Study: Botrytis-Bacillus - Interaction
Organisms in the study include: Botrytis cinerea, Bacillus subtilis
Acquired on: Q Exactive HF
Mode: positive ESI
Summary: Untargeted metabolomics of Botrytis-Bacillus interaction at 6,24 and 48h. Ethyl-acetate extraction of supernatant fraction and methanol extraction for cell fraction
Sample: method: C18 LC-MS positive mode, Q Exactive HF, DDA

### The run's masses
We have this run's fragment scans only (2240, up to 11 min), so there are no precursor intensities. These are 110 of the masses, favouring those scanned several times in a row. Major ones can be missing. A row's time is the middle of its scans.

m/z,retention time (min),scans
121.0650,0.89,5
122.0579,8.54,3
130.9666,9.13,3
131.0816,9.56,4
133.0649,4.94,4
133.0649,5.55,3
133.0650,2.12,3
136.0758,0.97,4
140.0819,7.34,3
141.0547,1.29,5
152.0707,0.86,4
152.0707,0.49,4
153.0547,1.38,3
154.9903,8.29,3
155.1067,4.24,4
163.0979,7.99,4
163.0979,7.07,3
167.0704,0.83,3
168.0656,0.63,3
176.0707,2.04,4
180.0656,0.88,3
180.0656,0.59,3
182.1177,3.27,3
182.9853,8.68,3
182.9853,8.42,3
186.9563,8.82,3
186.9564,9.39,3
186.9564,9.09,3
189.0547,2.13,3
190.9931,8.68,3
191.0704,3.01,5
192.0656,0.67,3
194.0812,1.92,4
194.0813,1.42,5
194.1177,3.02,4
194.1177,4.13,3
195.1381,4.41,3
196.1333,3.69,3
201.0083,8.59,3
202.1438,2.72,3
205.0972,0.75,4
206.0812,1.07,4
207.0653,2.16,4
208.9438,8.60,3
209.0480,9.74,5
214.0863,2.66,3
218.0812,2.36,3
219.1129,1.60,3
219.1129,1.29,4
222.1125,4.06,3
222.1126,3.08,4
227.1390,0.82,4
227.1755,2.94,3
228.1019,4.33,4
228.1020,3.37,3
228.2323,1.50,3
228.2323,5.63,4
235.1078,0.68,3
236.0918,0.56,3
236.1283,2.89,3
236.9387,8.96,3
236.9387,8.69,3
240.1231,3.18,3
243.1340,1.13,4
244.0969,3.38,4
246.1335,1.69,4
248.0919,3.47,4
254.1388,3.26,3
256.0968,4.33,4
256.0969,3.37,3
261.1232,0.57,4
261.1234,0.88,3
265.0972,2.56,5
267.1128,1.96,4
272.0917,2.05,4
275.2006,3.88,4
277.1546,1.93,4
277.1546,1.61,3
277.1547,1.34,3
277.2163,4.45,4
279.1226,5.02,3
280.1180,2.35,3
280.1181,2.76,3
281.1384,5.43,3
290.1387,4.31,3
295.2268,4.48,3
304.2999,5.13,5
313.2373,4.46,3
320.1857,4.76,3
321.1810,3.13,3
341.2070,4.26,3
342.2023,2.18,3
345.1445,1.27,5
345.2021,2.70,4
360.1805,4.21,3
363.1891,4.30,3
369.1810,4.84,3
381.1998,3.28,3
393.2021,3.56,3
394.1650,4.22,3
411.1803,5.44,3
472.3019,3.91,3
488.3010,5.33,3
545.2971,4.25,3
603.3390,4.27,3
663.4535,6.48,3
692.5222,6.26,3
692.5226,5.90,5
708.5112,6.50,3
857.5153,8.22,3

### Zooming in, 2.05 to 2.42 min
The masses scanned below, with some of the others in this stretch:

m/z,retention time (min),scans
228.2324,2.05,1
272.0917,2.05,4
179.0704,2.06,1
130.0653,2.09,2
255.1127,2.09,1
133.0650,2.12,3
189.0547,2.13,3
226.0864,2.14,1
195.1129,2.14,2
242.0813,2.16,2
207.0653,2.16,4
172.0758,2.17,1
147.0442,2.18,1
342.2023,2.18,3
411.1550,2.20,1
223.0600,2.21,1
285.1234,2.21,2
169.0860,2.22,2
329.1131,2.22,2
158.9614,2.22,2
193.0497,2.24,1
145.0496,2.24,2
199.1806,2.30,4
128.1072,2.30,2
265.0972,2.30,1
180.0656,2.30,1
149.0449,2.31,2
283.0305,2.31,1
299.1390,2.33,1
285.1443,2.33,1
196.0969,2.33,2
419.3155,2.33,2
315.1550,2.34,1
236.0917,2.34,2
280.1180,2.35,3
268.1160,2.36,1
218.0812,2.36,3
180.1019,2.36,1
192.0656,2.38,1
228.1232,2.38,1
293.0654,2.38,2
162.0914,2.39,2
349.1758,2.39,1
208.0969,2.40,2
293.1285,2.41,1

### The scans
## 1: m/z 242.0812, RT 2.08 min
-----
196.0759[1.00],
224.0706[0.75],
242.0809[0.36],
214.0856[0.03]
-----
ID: C14H12NO3+; most likely C14H11NO3 as [M+H]+. No structure assigned. Confidence 0.92.
Ranked candidates for C14H11NO3 [M+H]+: 4-[(2-Hydroxy-benzylidene)-amino]-benzoic acid, O=C(O)c1ccc(N=Cc2ccccc2O)cc1: 13% | none of these: 87%
Peak formulas, by exact mass: 196.0759: C13H10NO+ (loss of CH2O2) | 224.0706: C14H10NO2+ (loss of H2O) | 242.0809: C14H12NO3+ (precursor)

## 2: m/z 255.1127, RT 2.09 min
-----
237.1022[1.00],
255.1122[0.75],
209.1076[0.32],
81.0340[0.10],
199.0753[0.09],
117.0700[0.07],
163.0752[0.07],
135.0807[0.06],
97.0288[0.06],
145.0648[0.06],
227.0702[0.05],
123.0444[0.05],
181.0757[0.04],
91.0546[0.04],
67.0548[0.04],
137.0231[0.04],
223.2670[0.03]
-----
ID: C15H15N2O2+; most likely C15H14N2O2 as [M+H]+. No structure assigned. Confidence 0.86.
Ranked candidates for C15H14N2O2 [M+H]+: Oxopropaline G, Cc1cnc(C(=O)CCO)c2[nH]c3ccccc3c12: 9% | O=C(O)CCCc1nccc2c1[nH]c1ccccc12 (in silico): 6% | 3-benzo[g]quinoxalin-3-ylpropane-1,2-diol, OCC(O)Cc1cnc2cc3ccccc3cc2n1: 4% | Cc1cc(CO)[nH]c1C=C1C(=O)Nc2ccccc21: 3% | CC(O)c1cccc2nc3c(CO)cccc3nc12 (in silico): 3% | none of these: 75%
Peak formulas, by exact mass: 67.0548: C5H7+ (loss of C10H8N2O2) | 81.0340: C5H5O+ (loss of C10H10N2O) | 91.0546: C7H7+ (loss of C8H8N2O2) | 97.0288: C5H5O2+ (loss of C10H10N2) | 117.0700: C9H9+ (loss of C6H6N2O2) | 123.0444: C7H7O2+ (loss of C8H8N2) | 135.0807: C9H11O+ (loss of C6H4N2O) | 145.0648: C10H9O+ (loss of C5H6N2O) | 163.0752: C10H11O2+ (loss of C5H4N2) | 181.0757: C12H9N2+ (loss of C3H6O2) | 199.0753: C13H11O2+ (loss of C2H4N2) | 209.1076: C14H13N2+ (loss of CH2O2) | 237.1022: C15H13N2O+ (loss of H2O) | 255.1122: C15H15N2O2+ (precursor)

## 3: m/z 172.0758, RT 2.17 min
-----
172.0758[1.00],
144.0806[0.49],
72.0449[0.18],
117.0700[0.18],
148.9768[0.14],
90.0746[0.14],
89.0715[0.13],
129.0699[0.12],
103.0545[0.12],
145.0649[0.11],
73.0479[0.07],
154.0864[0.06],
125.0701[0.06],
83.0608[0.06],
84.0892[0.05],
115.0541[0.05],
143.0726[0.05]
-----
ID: Composition C11H10NO+; not identified further. Confidence 1.00.
Ranked candidates for C11H11NO2 [M+H-H2O]+: Phensuximide, CN1C(=O)CC(c2ccccc2)C1=O: 10% | none of these: 90%
Peak formulas, by exact mass: 72.0449: C3H6NO+ (loss of C8H4) | 103.0545: C8H7+ (loss of C3H3NO) | 115.0541: C9H7+ (loss of C2H3NO) | 117.0700: C9H9+ (loss of C2HNO) | 129.0699: C10H9+ (loss of HNCO) | 143.0726: C10H9N+• | 144.0806: C10H10N+ (loss of CO) | 145.0649: C10H9O+ (loss of HCN) | 172.0758: C11H10NO+ (precursor)

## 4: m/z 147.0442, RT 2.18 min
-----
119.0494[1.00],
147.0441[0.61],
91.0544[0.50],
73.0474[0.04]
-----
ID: Composition C9H7O2+; not identified further. Confidence 1.00.
Peak formulas, by exact mass: 91.0544: C7H7+ (loss of C2O2) | 119.0494: C8H7O+ (loss of CO) | 147.0441: C9H7O2+ (precursor)

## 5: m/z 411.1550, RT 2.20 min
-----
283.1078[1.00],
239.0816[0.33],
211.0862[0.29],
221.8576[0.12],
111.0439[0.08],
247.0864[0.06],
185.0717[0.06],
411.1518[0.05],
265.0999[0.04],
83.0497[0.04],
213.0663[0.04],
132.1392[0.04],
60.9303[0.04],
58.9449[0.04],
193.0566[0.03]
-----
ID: Tentative composition C22H23N2O6+. Confidence 0.54.
Peak formulas, by exact mass: 83.0497: C5H7O+ | 111.0439: C6H7O2+ | 185.0717: C11H9N2O+ | 211.0862: C13H11N2O+ | 239.0816: C14H11N2O2+ (loss of C8H12O4) | 247.0864: C16H11N2O+ (loss of C6H12O5) | 283.1078: C16H15N2O3+ (loss of C6H8O3) | 411.1518: C22H23N2O6+ (precursor)

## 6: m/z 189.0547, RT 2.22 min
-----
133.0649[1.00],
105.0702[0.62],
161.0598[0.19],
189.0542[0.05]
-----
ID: Composition C11H9O3+; not identified further. Confidence 1.00.
Peak formulas, by exact mass: 105.0702: C8H9+ (loss of C3O3) | 133.0649: C9H9O+ (loss of C2O2) | 161.0598: C10H9O2+ (loss of CO) | 189.0542: C11H9O3+ (precursor)

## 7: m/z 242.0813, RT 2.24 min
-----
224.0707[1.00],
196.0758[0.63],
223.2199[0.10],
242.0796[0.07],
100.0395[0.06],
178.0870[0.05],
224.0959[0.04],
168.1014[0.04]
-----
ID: C14H12NO3+; most likely C14H11NO3 as [M+H]+. No structure assigned. Confidence 0.96.
Ranked candidates for C14H11NO3 [M+H]+: 2-(2-formylanilino)benzoic acid, O=Cc1ccccc1Nc1ccccc1C(=O)O: 48% | 2-(10H-phenoxazin-1-yl)acetic acid, O=C(O)Cc1cccc2c1Nc1ccccc1O2: 3% | none of these: 49%
Peak formulas, by exact mass: 100.0395: C4H6NO2+ (loss of C10H6O) | 196.0758: C13H10NO+ (loss of CH2O2) | 224.0707: C14H10NO2+ (loss of H2O) | 242.0796: C14H12NO3+ (precursor)

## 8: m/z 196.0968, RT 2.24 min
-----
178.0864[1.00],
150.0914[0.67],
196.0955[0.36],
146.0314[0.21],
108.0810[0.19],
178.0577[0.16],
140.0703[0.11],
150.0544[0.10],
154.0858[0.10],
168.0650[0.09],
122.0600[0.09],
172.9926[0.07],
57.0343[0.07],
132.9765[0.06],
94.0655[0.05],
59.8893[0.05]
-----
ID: Composition C10H14NO3+; not identified further. Confidence 1.00.
Peak formulas, by exact mass: 57.0343: C3H5O+ (loss of C7H9NO2) | 94.0655: C6H8N+ (loss of C4H6O3) | 108.0810: C7H10N+ (loss of C3H4O3) | 122.0600: C7H8NO+ (loss of C3H6O2) | 140.0703: C7H10NO2+ (loss of C3H4O) | 150.0914: C9H12NO+ (loss of CH2O2) | 154.0858: C8H12NO2+ (loss of C2H2O) | 168.0650: C8H10NO3+ (loss of C2H4) | 178.0864: C10H12NO2+ (loss of H2O) | 196.0955: C10H14NO3+ (precursor)

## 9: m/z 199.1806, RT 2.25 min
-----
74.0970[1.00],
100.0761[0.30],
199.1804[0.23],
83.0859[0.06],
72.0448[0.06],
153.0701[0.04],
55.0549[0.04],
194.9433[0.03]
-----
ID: C11H23N2O+; most likely C11H22N2O as [M+H]+. No structure assigned. Confidence 0.96.
Ranked candidates for C11H22N2O [M+H]+: 3-cyclohexyl-1,1-diethylurea, CCN(CC)C(=O)NC1CCCCC1: 20% | none of these: 80%
Peak formulas, by exact mass: 72.0448: C3H6NO+ (loss of C8H17N) | 74.0970: C4H12N+ (loss of C7H11NO) | 83.0859: C6H11+ (loss of C5H12N2O) | 100.0761: C5H10NO+ (loss of C6H13N) | 199.1804: C11H23N2O+ (precursor)

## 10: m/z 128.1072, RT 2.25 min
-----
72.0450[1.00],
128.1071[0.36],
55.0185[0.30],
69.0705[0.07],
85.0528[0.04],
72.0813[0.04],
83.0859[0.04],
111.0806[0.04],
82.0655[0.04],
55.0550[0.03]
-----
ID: C7H14NO+; most likely C7H13NO as [M+H]+. No structure assigned. Confidence 0.99.
Peak formulas, by exact mass: 55.0185: C3H3O+ (loss of C4H11N) | 69.0705: C5H9+ (loss of C2H5NO) | 72.0450: C3H6NO+ (loss of C4H8) | 72.0813: C4H10N+ (loss of C3H4O) | 128.1071: C7H14NO+ (precursor)

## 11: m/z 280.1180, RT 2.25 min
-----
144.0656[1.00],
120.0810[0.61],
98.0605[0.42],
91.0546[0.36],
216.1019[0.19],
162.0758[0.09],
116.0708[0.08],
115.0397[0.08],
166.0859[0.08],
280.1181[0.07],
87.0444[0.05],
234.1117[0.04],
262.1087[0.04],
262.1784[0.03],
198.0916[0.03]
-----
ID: C14H18NO5+; most likely C14H17NO5 as [M+H]+. No structure assigned. Confidence 1.00.
Ranked candidates for C14H17NO5 [M+H]+: 2-[(2-phenylacetyl)amino]hexanedioic acid, O=C(O)CCCC(NC(=O)Cc1ccccc1)C(=O)O: 17% | 5-[[(1S)-1-carboxy-2-phenylethyl]amino]-5-oxopentanoic acid, O=C(O)CCCC(=O)NC(Cc1ccccc1)C(=O)O: 3% | none of these: 80%
Peak formulas, by exact mass: 87.0444: C4H7O2+ (loss of C10H11NO3) | 91.0546: C7H7+ (loss of C7H11NO5) | 98.0605: C5H8NO+ (loss of C9H10O4) | 115.0397: C5H7O3+ (loss of C9H11NO2) | 116.0708: C5H10NO2+ (loss of C9H8O3) | 120.0810: C8H10N+ (loss of C6H8O5) | 144.0656: C6H10NO3+ (loss of C8H8O2) | 162.0758: C6H12NO4+ (loss of C8H6O) | 166.0859: C9H12NO2+ (loss of C5H6O3) | 216.1019: C13H14NO2+ (loss of CH2O2 + H2O) | 262.1087: C14H16NO4+ (loss of H2O) | 280.1181: C14H18NO5+ (precursor)

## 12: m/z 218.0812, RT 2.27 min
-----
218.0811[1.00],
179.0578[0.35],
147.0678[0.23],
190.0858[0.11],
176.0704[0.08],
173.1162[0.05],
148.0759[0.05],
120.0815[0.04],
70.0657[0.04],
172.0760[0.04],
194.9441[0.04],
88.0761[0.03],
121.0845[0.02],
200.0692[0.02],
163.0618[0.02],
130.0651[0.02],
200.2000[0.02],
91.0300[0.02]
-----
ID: Composition C12H12NO3+; not identified further. Confidence 0.99.
Ranked candidates for C12H11NO3 [M+H]+: 1-(2-oxo-3,4-dihydro-1H-quinolin-6-yl)propane-1,2-dione, CC(=O)C(=O)c1ccc2c(c1)CCC(=O)N2: 34% | 1-(1-methyl-2-oxo-3H-indol-5-yl)propane-1,2-dione, CC(=O)C(=O)c1ccc2c(c1)CC(=O)N2C: 26% | none of these: 40%
Peak formulas, by exact mass: 70.0657: C4H8N+ (loss of C8H4O3) | 120.0815: C8H10N+ (loss of C4H2O3) | 130.0651: C9H8N+ (loss of C3H4O3) | 147.0678: C9H9NO+• | 148.0759: C9H10NO+ (loss of C3H2O2) | 172.0760: C11H10NO+ (loss of CH2O2) | 176.0704: C10H10NO2+ (loss of C2H2O) | 179.0578: C9H9NO3+• | 190.0858: C11H12NO2+ (loss of CO) | 218.0811: C12H12NO3+ (precursor)

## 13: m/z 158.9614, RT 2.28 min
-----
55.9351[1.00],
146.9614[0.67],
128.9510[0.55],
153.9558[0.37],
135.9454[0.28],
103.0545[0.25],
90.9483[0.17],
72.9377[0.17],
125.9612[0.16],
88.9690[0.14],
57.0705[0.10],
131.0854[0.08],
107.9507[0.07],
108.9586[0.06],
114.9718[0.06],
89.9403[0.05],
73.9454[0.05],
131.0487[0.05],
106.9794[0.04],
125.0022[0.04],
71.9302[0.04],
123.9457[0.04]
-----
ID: Likely salt cluster ion. Confidence 0.80.

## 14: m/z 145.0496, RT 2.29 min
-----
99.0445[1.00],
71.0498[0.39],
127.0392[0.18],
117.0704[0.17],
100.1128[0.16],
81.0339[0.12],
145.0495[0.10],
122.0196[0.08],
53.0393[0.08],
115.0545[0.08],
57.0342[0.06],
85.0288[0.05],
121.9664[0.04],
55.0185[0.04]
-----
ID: Composition C6H9O4+; not identified further. May be an in-source fragment. Confidence 1.00.
Peak formulas, by exact mass: 53.0393: C4H5+ (loss of C2H4O4) | 57.0342: C3H5O+ (loss of C3H4O3) | 71.0498: C4H7O+ (loss of C2H2O3) | 81.0339: C5H5O+ (loss of CH2O2 + H2O) | 85.0288: C4H5O2+ (loss of C2H4O2) | 99.0445: C5H7O2+ (loss of CH2O2) | 127.0392: C6H7O3+ (loss of H2O) | 145.0495: C6H9O4+ (precursor)

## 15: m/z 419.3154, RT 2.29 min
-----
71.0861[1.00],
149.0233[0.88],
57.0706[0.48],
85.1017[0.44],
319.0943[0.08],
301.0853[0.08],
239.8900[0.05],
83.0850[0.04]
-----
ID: C26H43O4+; most likely C26H42O4 as [M+H]+. No structure assigned. Confidence 0.97.
Peak formulas, by exact mass: 57.0706: C4H9+ | 71.0861: C5H11+ | 85.1017: C6H13+ | 149.0233: C8H5O3+

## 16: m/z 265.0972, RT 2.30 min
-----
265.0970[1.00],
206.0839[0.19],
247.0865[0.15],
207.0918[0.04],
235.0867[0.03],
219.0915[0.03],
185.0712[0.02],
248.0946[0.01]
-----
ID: Composition C16H13N2O2+; not identified further. Confidence 1.00.
Peak formulas, by exact mass: 185.0712: C11H9N2O+ (loss of C5H4O) | 206.0839: C14H10N2+• | 207.0918: C14H11N2+ (loss of C2H2O2) | 219.0915: C15H11N2+ (loss of CH2O2) | 235.0867: C15H11N2O+ (loss of CH2O) | 247.0865: C16H11N2O+ (loss of H2O) | 265.0970: C16H13N2O2+ (precursor)

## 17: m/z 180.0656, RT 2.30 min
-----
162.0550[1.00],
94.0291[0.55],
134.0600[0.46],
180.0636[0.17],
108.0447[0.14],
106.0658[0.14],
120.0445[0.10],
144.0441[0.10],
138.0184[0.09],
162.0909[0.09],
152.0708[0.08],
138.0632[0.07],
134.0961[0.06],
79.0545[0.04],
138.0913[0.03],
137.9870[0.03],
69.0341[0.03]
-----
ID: C9H10NO3+; most likely C9H9NO3 as [M+H]+. No structure assigned. Confidence 0.77.
Ranked candidates for C9H9NO3 [M+H]+: O=C(OCC#CCO)c1ccc[nH]1 (in silico): 20% | none of these: 80%
Peak formulas, by exact mass: 94.0291: C5H4NO+ (loss of C4H6O2) | 106.0658: C7H8N+ (loss of C2H2O3) | 108.0447: C6H6NO+ (loss of C3H4O2) | 120.0445: C7H6NO+ (loss of C2H4O2) | 134.0600: C8H8NO+ (loss of CH2O2) | 138.0184: C6H4NO3+ (loss of C3H6) | 144.0441: C9H6NO+ (loss of 2 H2O) | 152.0708: C8H10NO2+ (loss of CO) | 162.0550: C9H8NO2+ (loss of H2O)

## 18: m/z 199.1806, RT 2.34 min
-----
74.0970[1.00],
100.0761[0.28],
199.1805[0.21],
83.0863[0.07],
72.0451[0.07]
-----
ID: C11H23N2O+; most likely C11H22N2O as [M+H]+. No structure assigned. Confidence 0.96.
Ranked candidates for C11H22N2O [M+H]+: 3-cyclohexyl-1,1-diethylurea, CCN(CC)C(=O)NC1CCCCC1: 20% | none of these: 80%
Peak formulas, by exact mass: 72.0451: C3H6NO+ (loss of C8H17N) | 74.0970: C4H12N+ (loss of C7H11NO) | 83.0863: C6H11+ (loss of C5H12N2O) | 100.0761: C5H10NO+ (loss of C6H13N) | 199.1805: C11H23N2O+ (precursor)

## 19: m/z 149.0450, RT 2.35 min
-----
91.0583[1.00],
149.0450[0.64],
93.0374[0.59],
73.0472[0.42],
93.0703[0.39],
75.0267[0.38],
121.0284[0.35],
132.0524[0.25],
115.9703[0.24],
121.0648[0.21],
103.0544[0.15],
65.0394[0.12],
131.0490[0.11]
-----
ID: Unassigned.

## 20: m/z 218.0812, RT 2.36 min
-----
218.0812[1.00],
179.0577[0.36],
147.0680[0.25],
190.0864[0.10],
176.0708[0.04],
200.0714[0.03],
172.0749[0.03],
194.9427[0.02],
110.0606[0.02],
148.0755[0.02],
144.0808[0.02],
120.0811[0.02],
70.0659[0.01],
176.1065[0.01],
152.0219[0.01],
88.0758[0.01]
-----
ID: Composition C12H12NO3+; not identified further. Confidence 0.99.
Peak formulas, by exact mass: 70.0659: C4H8N+ (loss of C8H4O3) | 110.0606: C6H8NO+ (loss of C6H4O2) | 120.0811: C8H10N+ (loss of C4H2O3) | 144.0808: C10H10N+ (loss of C2H2O3) | 147.0680: C9H9NO+• | 148.0755: C9H10NO+ (loss of C3H2O2) | 176.0708: C10H10NO2+ (loss of C2H2O) | 179.0577: C9H9NO3+• | 190.0864: C11H12NO2+ (loss of CO) | 200.0714: C12H10NO2+ (loss of H2O) | 218.0812: C12H12NO3+ (precursor)

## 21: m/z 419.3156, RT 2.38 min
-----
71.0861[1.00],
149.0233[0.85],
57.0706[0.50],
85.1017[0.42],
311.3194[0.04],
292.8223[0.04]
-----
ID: C26H43O4+; most likely C26H42O4 as [M+H]+. No structure assigned. Confidence 0.98. Likely class: Benzene and substituted derivatives.
Peak formulas, by exact mass: 57.0706: C4H9+ | 71.0861: C5H11+ | 85.1017: C6H13+ | 149.0233: C8H5O3+

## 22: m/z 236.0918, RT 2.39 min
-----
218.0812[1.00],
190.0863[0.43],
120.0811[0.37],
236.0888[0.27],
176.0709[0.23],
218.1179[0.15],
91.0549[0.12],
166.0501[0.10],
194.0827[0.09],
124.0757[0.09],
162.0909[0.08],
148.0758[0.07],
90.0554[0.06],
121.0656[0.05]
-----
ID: C12H14NO4+; most likely C12H13NO4 as [M+H]+. No structure assigned. Confidence 0.84.
Ranked candidates for C12H13NO4 [M+H]+: 2-(2-oxopropanoylamino)-3-phenylpropanoic acid, CC(=O)C(=O)NC(Cc1ccccc1)C(=O)O: 26% | none of these: 74%
Peak formulas, by exact mass: 90.0554: C3H8NO2+ (loss of C9H6O2) | 91.0549: C7H7+ (loss of C5H7NO4) | 120.0811: C8H10N+ (loss of C4H4O4) | 121.0656: C8H9O+ (loss of C4H5NO3) | 124.0757: C7H10NO+ (loss of C5H4O3) | 148.0758: C9H10NO+ (loss of C3H4O3) | 162.0909: C10H12NO+ (loss of C2H2O3) | 166.0501: C8H8NO3+ (loss of C4H6O) | 176.0709: C10H10NO2+ (loss of C2H4O2) | 190.0863: C11H12NO2+ (loss of CH2O2) | 218.0812: C12H12NO3+ (loss of H2O)

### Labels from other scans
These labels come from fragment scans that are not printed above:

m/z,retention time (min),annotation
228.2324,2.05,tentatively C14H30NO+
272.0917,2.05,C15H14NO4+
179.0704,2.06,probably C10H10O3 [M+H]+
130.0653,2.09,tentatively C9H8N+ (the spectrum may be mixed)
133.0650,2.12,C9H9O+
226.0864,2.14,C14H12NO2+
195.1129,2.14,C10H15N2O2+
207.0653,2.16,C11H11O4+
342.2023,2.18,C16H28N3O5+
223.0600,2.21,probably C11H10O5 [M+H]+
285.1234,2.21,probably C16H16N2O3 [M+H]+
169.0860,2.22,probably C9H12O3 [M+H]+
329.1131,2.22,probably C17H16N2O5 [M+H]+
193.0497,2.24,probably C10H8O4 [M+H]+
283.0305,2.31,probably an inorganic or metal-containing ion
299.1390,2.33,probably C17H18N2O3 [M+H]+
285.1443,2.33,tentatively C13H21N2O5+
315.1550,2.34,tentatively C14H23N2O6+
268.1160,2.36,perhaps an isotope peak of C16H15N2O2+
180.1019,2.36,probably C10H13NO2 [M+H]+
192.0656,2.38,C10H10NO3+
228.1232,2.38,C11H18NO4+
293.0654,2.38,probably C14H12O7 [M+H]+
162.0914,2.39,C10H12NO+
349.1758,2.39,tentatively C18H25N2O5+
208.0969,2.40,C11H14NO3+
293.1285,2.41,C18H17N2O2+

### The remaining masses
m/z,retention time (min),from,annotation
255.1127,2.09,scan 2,probably C15H14N2O2 [M+H]+
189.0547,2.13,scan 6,C11H9O3+
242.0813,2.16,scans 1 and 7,probably C14H11NO3 [M+H]+
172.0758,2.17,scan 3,C11H10NO+
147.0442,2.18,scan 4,C9H7O2+
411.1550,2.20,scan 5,tentatively C22H23N2O6+
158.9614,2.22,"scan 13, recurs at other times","probably a salt cluster ion (perhaps background, or a peak's tail)"
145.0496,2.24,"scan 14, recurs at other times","C6H9O4+ (perhaps background, or a peak's tail)"
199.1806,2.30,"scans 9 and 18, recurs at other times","probably C11H22N2O [M+H]+ (perhaps background, or a peak's tail)"
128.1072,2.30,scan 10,probably C7H13NO [M+H]+
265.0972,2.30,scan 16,C16H13N2O2+
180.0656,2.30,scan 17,probably C9H9NO3 [M+H]+
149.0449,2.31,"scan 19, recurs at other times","unknown (perhaps background, or a peak's tail)"
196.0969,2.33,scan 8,C10H14NO3+
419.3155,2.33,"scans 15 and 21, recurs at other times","probably C26H42O4 [M+H]+ (perhaps background, or a peak's tail)"
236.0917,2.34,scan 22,probably C12H13NO4 [M+H]+
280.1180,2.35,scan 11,probably C14H17NO5 [M+H]+
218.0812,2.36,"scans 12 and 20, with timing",probably [M+H-H2O]+ of the molecule that gives 236.0917 (C12H13NO4)

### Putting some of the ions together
- At 2.34 min, 2 masses probably come from one molecule, C12H13NO4: 236.0917 [M+H]+ and 218.0812 [M+H-H2O]+.